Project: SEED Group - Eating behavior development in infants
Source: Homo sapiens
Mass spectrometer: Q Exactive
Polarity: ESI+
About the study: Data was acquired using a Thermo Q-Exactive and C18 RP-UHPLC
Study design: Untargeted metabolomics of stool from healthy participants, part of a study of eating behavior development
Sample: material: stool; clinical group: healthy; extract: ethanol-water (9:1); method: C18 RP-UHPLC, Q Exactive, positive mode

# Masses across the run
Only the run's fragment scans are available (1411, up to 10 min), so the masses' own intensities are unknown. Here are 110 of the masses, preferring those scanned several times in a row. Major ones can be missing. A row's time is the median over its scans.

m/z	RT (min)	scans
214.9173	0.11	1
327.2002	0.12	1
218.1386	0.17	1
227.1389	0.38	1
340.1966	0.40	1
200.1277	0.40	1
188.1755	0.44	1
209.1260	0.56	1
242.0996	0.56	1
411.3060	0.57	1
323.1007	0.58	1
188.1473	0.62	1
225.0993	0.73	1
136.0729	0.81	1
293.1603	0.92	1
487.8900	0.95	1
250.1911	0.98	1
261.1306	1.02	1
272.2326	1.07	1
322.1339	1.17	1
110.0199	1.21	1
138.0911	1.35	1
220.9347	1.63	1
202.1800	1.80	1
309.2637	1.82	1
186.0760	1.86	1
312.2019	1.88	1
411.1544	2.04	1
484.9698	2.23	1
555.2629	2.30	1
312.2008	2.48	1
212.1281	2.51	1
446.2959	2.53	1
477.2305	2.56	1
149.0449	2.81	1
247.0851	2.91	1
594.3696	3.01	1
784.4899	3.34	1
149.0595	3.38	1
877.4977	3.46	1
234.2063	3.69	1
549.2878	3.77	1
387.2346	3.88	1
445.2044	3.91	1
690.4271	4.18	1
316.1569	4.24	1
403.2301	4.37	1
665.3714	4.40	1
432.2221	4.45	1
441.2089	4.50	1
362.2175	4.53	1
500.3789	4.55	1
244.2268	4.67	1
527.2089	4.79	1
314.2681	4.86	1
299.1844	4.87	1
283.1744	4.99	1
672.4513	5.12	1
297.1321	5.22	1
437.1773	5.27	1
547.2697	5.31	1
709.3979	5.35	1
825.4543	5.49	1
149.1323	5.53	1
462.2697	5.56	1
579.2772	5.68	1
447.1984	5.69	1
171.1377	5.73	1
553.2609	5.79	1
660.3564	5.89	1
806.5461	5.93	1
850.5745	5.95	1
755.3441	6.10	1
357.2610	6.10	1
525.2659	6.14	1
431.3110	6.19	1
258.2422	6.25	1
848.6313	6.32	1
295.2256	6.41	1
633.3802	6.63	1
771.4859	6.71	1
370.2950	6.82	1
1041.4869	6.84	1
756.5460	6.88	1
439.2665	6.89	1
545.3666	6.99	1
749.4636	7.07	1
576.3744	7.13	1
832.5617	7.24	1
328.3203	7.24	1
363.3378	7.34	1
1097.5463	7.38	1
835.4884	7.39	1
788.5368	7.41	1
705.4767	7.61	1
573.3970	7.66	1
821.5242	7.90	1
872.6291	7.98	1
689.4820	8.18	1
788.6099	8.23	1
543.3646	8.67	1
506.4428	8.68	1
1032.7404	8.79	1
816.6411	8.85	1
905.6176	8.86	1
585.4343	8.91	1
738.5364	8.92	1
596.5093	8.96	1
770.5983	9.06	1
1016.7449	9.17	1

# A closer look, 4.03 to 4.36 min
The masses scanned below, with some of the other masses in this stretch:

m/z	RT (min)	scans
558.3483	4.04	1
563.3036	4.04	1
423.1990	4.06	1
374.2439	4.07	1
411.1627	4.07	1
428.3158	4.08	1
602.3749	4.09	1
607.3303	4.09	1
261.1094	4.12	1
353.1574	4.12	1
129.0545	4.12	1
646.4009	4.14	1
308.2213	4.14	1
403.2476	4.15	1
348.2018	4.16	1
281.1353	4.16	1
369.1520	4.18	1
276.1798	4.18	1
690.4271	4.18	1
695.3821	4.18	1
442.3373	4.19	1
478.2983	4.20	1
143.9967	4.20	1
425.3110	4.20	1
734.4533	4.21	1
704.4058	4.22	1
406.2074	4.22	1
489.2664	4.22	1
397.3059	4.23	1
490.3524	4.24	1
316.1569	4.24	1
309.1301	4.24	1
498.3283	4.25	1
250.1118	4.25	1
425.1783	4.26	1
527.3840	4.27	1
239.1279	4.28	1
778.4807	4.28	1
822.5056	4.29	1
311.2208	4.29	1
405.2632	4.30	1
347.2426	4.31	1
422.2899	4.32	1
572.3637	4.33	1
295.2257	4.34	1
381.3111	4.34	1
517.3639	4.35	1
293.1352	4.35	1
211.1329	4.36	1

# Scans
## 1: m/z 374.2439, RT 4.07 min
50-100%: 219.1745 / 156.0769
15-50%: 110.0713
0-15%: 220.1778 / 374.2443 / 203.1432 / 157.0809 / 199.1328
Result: Ion C21H32N3O3+, likely [M+H]+ of C21H31N3O3; structure open. Likely class: Carboxylic acids and derivatives.
Peaks:
110.0713 C5H8N3+
156.0769 C6H10N3O2+
219.1745 C15H23O+
374.2443 C21H32N3O3+ precursor
Structure candidates for C21H31N3O3 [M+H]+, most likely first:
CC(C)(C)c1cc(CNC(Cc2cnc[nH]2)C(=O)O)cc(C(C)(C)C)c1O (in silico) 0.20
something else 0.80

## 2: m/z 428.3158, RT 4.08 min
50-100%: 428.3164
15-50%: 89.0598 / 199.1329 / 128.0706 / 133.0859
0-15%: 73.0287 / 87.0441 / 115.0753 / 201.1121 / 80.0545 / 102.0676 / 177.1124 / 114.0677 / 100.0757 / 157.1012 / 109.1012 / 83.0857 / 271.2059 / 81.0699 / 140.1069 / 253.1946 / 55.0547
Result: Ion formula probably C27H42NO3+.
Peaks:
55.0547 C4H7+
73.0287 C3H5O2+
81.0699 C6H9+
83.0857 C6H11+
87.0441 C4H7O2+
100.0757 C5H10NO+
109.1012 C8H13+
115.0753 C6H11O2+
128.0706 C6H10NO2+
140.1069 C8H14NO+
157.1012 C12H13+
199.1329 C11H19O3+
253.1946 C19H25+
271.2059 C19H27O+
428.3164 C27H42NO3+ precursor
Structure candidates for C27H41NO3 [M+H]+, most likely first:
CC1CCC2CC(=O)N(C1)OC1CC3C4CC=C5CC(O)CCC5(C)C4CCC3(C)C21 0.09
CC1CN=C(C(=O)C(C)C2C(O)CC3C4CC=C5CC(O)CCC5(C)C4CCC32C)C1 0.03
something else 0.88

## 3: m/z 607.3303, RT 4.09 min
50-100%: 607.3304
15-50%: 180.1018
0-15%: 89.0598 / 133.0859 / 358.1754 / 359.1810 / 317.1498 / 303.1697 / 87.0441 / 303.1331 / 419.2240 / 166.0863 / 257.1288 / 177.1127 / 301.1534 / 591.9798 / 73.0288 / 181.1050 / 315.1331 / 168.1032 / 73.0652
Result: Ion formula probably C29H51O13+. This scan alone may not settle the call.

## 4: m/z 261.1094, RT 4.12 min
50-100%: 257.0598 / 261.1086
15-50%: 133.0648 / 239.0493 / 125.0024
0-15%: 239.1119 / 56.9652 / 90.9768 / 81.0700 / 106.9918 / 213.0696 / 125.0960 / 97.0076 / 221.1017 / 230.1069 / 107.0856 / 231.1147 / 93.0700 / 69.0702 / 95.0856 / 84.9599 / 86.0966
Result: Ion formula probably C13H18NaO4+. This ion alone may not settle the call.

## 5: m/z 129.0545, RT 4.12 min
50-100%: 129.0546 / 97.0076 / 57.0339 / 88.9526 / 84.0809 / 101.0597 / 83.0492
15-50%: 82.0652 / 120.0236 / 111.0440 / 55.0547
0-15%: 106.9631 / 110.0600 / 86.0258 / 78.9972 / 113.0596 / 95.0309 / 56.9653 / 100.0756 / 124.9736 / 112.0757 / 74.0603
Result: Mass differences fit H2O to 111.0440, CO to 101.0597, CH2O2 to 83.0492, C2H2O3 to 55.0547. By mass alone: 113.0596 C6H9O2+, 111.0440 C6H7O2+, 101.0597 C5H9O2+, 83.0492 C5H7O+, 57.0339 C3H5O+, 55.0547 C4H7+.

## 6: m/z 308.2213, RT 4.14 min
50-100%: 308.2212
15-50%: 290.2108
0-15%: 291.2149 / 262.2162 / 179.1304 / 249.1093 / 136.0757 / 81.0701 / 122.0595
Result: Ion C18H30NO3+, likely [M+H]+ of C18H29NO3; structure open.
Peaks:
262.2162 C17H28NO+ loss of CH2O2
290.2108 C18H28NO2+ loss of H2O
308.2212 C18H30NO3+ precursor
Structure candidates for C18H29NO3 [M+H]+, most likely first:
1-hydroxy-12-(5-hydroxy-6-methylpyridin-2-yl)dodecan-6-one, Cc1nc(CCCCCCC(=O)CCCCCO)ccc1O 0.06
12-(4-hydroxyanilino)dodecanoic acid, O=C(O)CCCCCCCCCCCNc1ccc(O)cc1 0.04
O=C(O)CC1(CN2CC3(CCCCC3)CC2=O)CCCCC1 0.03
something else 0.87

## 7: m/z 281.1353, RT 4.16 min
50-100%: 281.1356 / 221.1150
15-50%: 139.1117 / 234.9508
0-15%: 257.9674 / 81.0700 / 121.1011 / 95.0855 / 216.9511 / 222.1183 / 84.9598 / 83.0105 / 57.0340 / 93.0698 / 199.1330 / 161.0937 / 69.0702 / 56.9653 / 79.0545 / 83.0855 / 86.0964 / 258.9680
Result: Ion C13H22NaO5+, likely [M+Na]+ of C13H22O5; structure open. This ion alone may not settle the call.
Peaks:
81.0700 C6H9+
95.0855 C7H11+
121.1011 C9H13+
139.1117 C9H15O+
221.1150 C11H18NaO3+ loss of C2H4O2
281.1356 C13H22NaO5+ precursor

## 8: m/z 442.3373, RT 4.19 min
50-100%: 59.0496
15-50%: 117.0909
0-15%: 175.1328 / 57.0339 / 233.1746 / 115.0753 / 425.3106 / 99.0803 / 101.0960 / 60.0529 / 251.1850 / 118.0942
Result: Likely PPG (7), CC(O)COC(C)COC(C)COC(C)COC(C)COC(C)COC(C)CO (C21H44O8, [M+NH4]+). Likely class: Organooxygen compounds.
Peaks:
57.0339 C3H5O+
59.0496 C3H7O+
117.0909 C6H13O2+
175.1328 C9H19O3+
Structure candidates for C21H44O8 [M+NH4]+, most likely first:
PPG (7), CC(O)COC(C)COC(C)COC(C)COC(C)COC(C)COC(C)CO 0.86
CC(O)COCC(C)OCC(C)OCC(C)OCC(C)OCC(C)OCC(C)O 0.03
something else 0.11

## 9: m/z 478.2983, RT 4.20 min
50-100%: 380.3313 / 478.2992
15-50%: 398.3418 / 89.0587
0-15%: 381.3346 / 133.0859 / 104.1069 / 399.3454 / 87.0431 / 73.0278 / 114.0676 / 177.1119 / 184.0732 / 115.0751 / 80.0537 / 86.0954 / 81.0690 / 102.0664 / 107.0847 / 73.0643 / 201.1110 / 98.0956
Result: Ion formula probably C27H44NO4S+. Likely class: Steroids and steroid derivatives.
Peaks:
73.0278 C3H5O2+
87.0431 C4H7O2+
104.1069 C5H14NO+
380.3313 C27H42N+ loss of H2O4S
398.3418 C27H44NO+ loss of SO3
478.2992 C27H44NO4S+ precursor

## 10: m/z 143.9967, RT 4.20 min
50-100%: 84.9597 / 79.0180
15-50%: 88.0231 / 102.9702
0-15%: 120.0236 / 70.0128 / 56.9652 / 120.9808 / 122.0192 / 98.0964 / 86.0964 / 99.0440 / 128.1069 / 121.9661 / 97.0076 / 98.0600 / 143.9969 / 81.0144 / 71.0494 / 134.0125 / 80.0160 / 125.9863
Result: Likely inorganic or metal-containing ion. This scan alone may not settle the call.

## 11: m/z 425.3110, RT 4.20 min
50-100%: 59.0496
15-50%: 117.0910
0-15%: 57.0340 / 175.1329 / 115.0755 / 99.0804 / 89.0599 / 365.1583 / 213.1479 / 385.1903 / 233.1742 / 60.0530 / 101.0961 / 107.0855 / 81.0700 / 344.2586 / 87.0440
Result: Elutes with scan 8, and the two masses fit one molecule, C21H44O8, as [M+NH4]+ there and [M+H]+ here. C21H44O8, seen as [M+H]+. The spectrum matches PPG (7), O(CC(C)O)C(C)COC(C)COC(C)COC(C)COC(C)COC(C)CO (MSI level 2). Compound class: Organooxygen compounds.
Peaks:
57.0340 C3H5O+
59.0496 C3H7O+
89.0599 C4H9O2+ from *COC(C)CO
99.0804 C6H11O+
115.0755 C6H11O2+
117.0910 C6H13O2+
175.1329 C9H19O3+
233.1742 C12H25O4+

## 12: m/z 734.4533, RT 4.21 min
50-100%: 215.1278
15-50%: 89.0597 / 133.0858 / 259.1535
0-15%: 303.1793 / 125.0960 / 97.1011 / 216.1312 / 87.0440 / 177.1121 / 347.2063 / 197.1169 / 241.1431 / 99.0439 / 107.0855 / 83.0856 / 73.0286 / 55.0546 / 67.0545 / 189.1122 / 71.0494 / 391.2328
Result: Ion C33H68NO16+, likely [M+NH4]+ of C33H64O16; structure open.
Peaks:
87.0440 C4H7O2+
89.0597 C4H9O2+
97.1011 C7H13+
125.0960 C8H13O+
177.1121 C8H17O4+
215.1278 C11H19O4+
259.1535 C13H23O5+
303.1793 C15H27O6+

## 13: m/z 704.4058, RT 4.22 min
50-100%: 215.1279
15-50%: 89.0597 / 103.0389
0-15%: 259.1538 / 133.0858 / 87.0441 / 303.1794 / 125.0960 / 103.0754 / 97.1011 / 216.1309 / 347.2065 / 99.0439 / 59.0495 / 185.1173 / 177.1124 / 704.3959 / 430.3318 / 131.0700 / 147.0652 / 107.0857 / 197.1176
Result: Ion C31H62NO16+, likely [M+NH4]+ of C31H58O16; structure open. Likely class: Carboxylic acids and derivatives.
Peaks:
87.0441 C4H7O2+
89.0597 C4H9O2+
97.1011 C7H13+
99.0439 C5H7O2+
103.0389 C4H7O3+
103.0754 C5H11O2+
125.0960 C8H13O+
215.1279 C11H19O4+
259.1538 C13H23O5+
303.1794 C15H27O6+
347.2065 C17H31O7+
Structure candidates for C31H58O16 [M+NH4]+, most likely first:
O=C(O)CCCCCCCC(=O)OCCOCCOCCOCCOCCOCCOCCOCCOCCOCCOCC(=O)O (in silico) 0.22
something else 0.78

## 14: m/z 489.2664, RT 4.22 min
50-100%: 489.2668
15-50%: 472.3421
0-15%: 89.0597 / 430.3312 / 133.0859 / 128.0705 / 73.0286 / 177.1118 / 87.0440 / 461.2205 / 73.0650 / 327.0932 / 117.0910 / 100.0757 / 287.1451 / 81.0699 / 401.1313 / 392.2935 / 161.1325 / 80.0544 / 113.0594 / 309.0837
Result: Ion formula probably C22H42NaO10+. This ion alone may not settle the call.

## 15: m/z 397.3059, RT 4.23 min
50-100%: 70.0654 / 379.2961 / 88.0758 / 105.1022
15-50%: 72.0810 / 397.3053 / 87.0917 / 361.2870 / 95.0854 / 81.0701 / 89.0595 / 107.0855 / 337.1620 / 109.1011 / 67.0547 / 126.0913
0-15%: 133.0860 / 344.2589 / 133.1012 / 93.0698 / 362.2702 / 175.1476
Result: Composition C22H41N2O4+; not identified further.
Peaks:
67.0547 C5H7+
70.0654 C4H8N+
72.0810 C4H10N+
81.0701 C6H9+
87.0917 C4H11N2+
88.0758 C4H10NO+
93.0698 C7H9+
95.0854 C7H11+
105.1022 C4H13N2O+
107.0855 C8H11+
109.1011 C8H13+
126.0913 C7H12NO+
175.1476 C13H19+
344.2589 C22H34NO2+ loss of 2 H2O + NH3
362.2702 C22H36NO3+ loss of H2O + NH3
379.2961 C22H39N2O3+ loss of H2O
397.3053 C22H41N2O4+ precursor

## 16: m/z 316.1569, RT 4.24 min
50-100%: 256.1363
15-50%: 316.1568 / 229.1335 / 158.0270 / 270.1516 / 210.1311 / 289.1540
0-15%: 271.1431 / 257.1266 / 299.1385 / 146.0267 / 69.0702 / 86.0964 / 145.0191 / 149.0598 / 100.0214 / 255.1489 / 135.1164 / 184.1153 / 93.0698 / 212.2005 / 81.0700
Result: Mass differences fit CH2O2 to 270.1516, C2H4O2 to 256.1363. By mass alone: 86.0964 C5H12N+, 69.0702 C5H9+.

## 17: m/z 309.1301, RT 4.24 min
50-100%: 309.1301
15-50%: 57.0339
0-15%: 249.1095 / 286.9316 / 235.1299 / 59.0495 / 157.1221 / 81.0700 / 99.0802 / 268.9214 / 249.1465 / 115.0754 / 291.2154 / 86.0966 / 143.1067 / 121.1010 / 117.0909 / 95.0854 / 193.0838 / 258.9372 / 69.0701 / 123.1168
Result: Mass differences fit C2H4O2 to 249.1095, C2H2O3 to 235.1299. By mass alone: 143.1067 C8H15O2+, 123.1168 C9H15+, 121.1010 C9H13+, 117.0909 C6H13O2+, 115.0754 C6H11O2+, 95.0854 C7H11+, 86.0966 C5H12N+, 81.0700 C6H9+, 69.0701 C5H9+, 59.0495 C3H7O+, 57.0339 C3H5O+.

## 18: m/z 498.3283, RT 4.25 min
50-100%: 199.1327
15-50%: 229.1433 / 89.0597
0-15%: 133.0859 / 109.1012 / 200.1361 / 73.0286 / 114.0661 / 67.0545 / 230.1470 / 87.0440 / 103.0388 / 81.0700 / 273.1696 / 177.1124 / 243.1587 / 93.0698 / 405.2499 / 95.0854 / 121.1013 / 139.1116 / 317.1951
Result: Ion C23H48NO10+, likely [M+NH4]+ of C23H44O10; structure open.
Peaks:
67.0545 C5H7+
73.0286 C3H5O2+
89.0597 C4H9O2+
109.1012 C8H13+
199.1327 C11H19O3+
229.1433 C12H21O4+

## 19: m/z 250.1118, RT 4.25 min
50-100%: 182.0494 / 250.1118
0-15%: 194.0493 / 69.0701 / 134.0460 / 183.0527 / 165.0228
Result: Tentatively N-(3-methylbut-2-enyl)-2-methylsulfanyl-7H-purin-6-amine, CSc1nc(NCC=C(C)C)c2[nH]cnc2n1 (C11H15N5S, [M+H]+).
Peaks:
69.0701 C5H9+
134.0460 C5H4N5+
182.0494 C6H8N5S+ loss of C5H8
194.0493 C7H8N5S+ loss of C4H8
250.1118 C11H16N5S+ precursor
Structure candidates for C11H15N5S [M+H]+, most likely first:
N-(3-methylbut-2-enyl)-2-methylsulfanyl-7H-purin-6-amine, CSc1nc(NCC=C(C)C)c2[nH]cnc2n1 0.62
something else 0.38

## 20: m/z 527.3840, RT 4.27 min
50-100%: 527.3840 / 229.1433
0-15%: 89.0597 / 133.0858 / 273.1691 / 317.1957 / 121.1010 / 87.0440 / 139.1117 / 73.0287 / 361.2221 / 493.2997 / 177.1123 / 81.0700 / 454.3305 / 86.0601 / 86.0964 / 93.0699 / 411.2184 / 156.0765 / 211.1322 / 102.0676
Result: By mass alone: 89.0597 C4H9O2+. Often a marker: 89.0597 (polyethylene glycol unit); isomers are possible.

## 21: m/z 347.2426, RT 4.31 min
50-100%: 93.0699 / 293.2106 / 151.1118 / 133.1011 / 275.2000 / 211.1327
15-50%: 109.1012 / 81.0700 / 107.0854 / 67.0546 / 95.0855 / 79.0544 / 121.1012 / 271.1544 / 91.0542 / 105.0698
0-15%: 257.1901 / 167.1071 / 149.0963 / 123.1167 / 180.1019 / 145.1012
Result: Tentatively the lipid FA 18:1;O4 (C18H34O6, [M+H]+).
Peaks:
67.0546 C5H7+
79.0544 C6H7+
81.0700 C6H9+
91.0542 C7H7+
93.0699 C7H9+
95.0855 C7H11+
105.0698 C8H9+
107.0854 C8H11+
109.1012 C8H13+
121.1012 C9H13+
123.1167 C9H15+
145.1012 C11H13+
149.0963 C10H13O+
151.1118 C10H15O+
167.1071 C10H15O2+
257.1901 C18H25O+
275.2000 C18H27O2+
293.2106 C18H29O3+ loss of 3 H2O

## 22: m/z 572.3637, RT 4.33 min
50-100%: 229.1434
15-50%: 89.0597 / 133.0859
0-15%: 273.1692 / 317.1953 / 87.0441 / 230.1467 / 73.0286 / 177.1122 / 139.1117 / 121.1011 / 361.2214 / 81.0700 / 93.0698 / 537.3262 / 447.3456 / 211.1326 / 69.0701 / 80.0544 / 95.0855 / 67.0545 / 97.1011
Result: Tentatively O=C(CCCCCCCCC(=O)OCCOCCOCCOCCO)OCCOCCOCCOCCO (C26H50O12, [M+NH4]+).
Peaks:
73.0286 C3H5O2+
87.0441 C4H7O2+
89.0597 C4H9O2+
177.1122 C8H17O4+
229.1434 C12H21O4+
273.1692 C14H25O5+
Structure candidates for C26H50O12 [M+NH4]+, most likely first:
O=C(CCCCCCCCC(=O)OCCOCCOCCOCCO)OCCOCCOCCOCCO 0.65
something else 0.35

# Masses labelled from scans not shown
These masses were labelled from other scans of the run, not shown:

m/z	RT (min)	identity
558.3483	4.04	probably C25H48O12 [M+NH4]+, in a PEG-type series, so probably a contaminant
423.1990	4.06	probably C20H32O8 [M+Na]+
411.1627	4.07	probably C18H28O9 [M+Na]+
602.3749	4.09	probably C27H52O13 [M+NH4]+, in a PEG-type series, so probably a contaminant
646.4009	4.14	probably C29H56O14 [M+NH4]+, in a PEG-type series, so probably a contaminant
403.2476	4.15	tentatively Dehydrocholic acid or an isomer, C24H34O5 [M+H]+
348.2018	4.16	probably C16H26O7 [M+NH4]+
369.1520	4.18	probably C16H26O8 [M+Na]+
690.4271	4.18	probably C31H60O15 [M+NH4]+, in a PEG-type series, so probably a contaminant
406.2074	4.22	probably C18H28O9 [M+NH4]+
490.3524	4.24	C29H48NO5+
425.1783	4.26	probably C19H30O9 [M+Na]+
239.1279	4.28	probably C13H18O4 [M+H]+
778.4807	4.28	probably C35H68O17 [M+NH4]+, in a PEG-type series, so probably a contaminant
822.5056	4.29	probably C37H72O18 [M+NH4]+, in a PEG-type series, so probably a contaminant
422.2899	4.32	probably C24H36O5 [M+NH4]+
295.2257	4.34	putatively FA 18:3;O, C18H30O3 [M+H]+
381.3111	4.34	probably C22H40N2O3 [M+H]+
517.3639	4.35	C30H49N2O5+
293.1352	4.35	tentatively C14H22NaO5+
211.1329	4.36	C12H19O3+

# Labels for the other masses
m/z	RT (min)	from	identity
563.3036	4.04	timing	probably [M+Na]+ of the molecule that gives 558.3483 (C25H48O12), in a PEG-type series, so probably a contaminant
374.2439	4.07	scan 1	probably C21H31N3O3 [M+H]+
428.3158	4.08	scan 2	tentatively C27H42NO3+
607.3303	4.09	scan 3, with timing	tentatively C29H51O13+, though it may just be [M+Na]+ of the molecule that gives 602.3749 (C27H52O13)
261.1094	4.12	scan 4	tentatively C13H18NaO4+
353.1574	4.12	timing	probably [M+Na]+ of the molecule that gives 348.2018 (C16H26O7)
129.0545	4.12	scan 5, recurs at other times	unassigned (perhaps background, or a peak's tail)
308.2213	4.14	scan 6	probably C18H29NO3 [M+H]+
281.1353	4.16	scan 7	probably C13H22O5 [M+Na]+
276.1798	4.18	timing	probably [M+NH4]+ of the molecule that gives 281.1353 (C13H22O5)
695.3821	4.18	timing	probably [M+Na]+ of the molecule that gives 690.4271 (C31H60O15), in a PEG-type series, so probably a contaminant
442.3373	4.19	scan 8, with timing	probably [M+NH4]+ of the molecule that gives 425.3110 (putatively PPG (7)), usually a lab contaminant
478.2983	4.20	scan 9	tentatively C27H44NO4S+
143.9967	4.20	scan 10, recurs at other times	probably an inorganic or metal-containing ion (perhaps background, or a peak's tail)
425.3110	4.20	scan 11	putatively PPG (7), C21H44O8 [M+H]+, usually a lab contaminant
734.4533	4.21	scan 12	probably C33H64O16 [M+NH4]+, in a PEG-type series, so probably a contaminant
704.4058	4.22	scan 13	probably C31H58O16 [M+NH4]+
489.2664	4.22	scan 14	tentatively C22H42NaO10+
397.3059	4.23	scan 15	C22H41N2O4+
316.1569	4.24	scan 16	unassigned
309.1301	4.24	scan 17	unassigned
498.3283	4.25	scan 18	probably C23H44O10 [M+NH4]+
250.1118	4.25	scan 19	tentatively N-(3-methylbut-2-enyl)-2-methylsulfanyl-7H-purin-6-amine, C11H15N5S [M+H]+
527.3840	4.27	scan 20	unassigned
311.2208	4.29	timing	probably [M+H-2H2O]+ of the molecule that gives 347.2426 (tentatively FA 18:1;O4)
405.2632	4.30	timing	probably [M+H]+ of the molecule that gives 422.2899 (C24H36O5)
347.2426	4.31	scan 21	tentatively FA 18:1;O4, C18H34O6 [M+H]+
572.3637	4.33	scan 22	tentatively O=C(CCCCCCCCC(=O)OCCOCCOCCOCCO)OCCOCCOCCOCCO, C26H50O12 [M+NH4]+, usually a lab contaminant

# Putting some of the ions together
- At 4.04 min, 2 masses probably come from one molecule, C25H48O12, in a PEG-type series, so probably a contaminant: 558.3483 [M+NH4]+ and 563.3036 [M+Na]+.
- At 4.16 min, 2 masses probably come from one molecule, C16H26O7: 348.2018 [M+NH4]+ and 353.1574 [M+Na]+.
- At 4.16 min, 2 masses probably come from one molecule, C13H22O5: 281.1353 [M+Na]+ and 276.1798 [M+NH4]+.
- At 4.18 min, 2 masses probably come from one molecule, C31H60O15, in a PEG-type series, so probably a contaminant: 690.4271 [M+NH4]+ and 695.3821 [M+Na]+.
- At 4.20 min, 2 masses probably come from one molecule, putatively PPG (7) (C21H44O8), usually a lab contaminant: 425.3110 [M+H]+ and 442.3373 [M+NH4]+.
- At 4.31 min, 2 masses probably come from one molecule, tentatively FA 18:1;O4 (C18H34O6): 347.2426 [M+H]+ and 311.2208 [M+H-2H2O]+.
- At 4.32 min, 2 masses probably come from one molecule, C24H36O5: 422.2899 [M+NH4]+ and 405.2632 [M+H]+.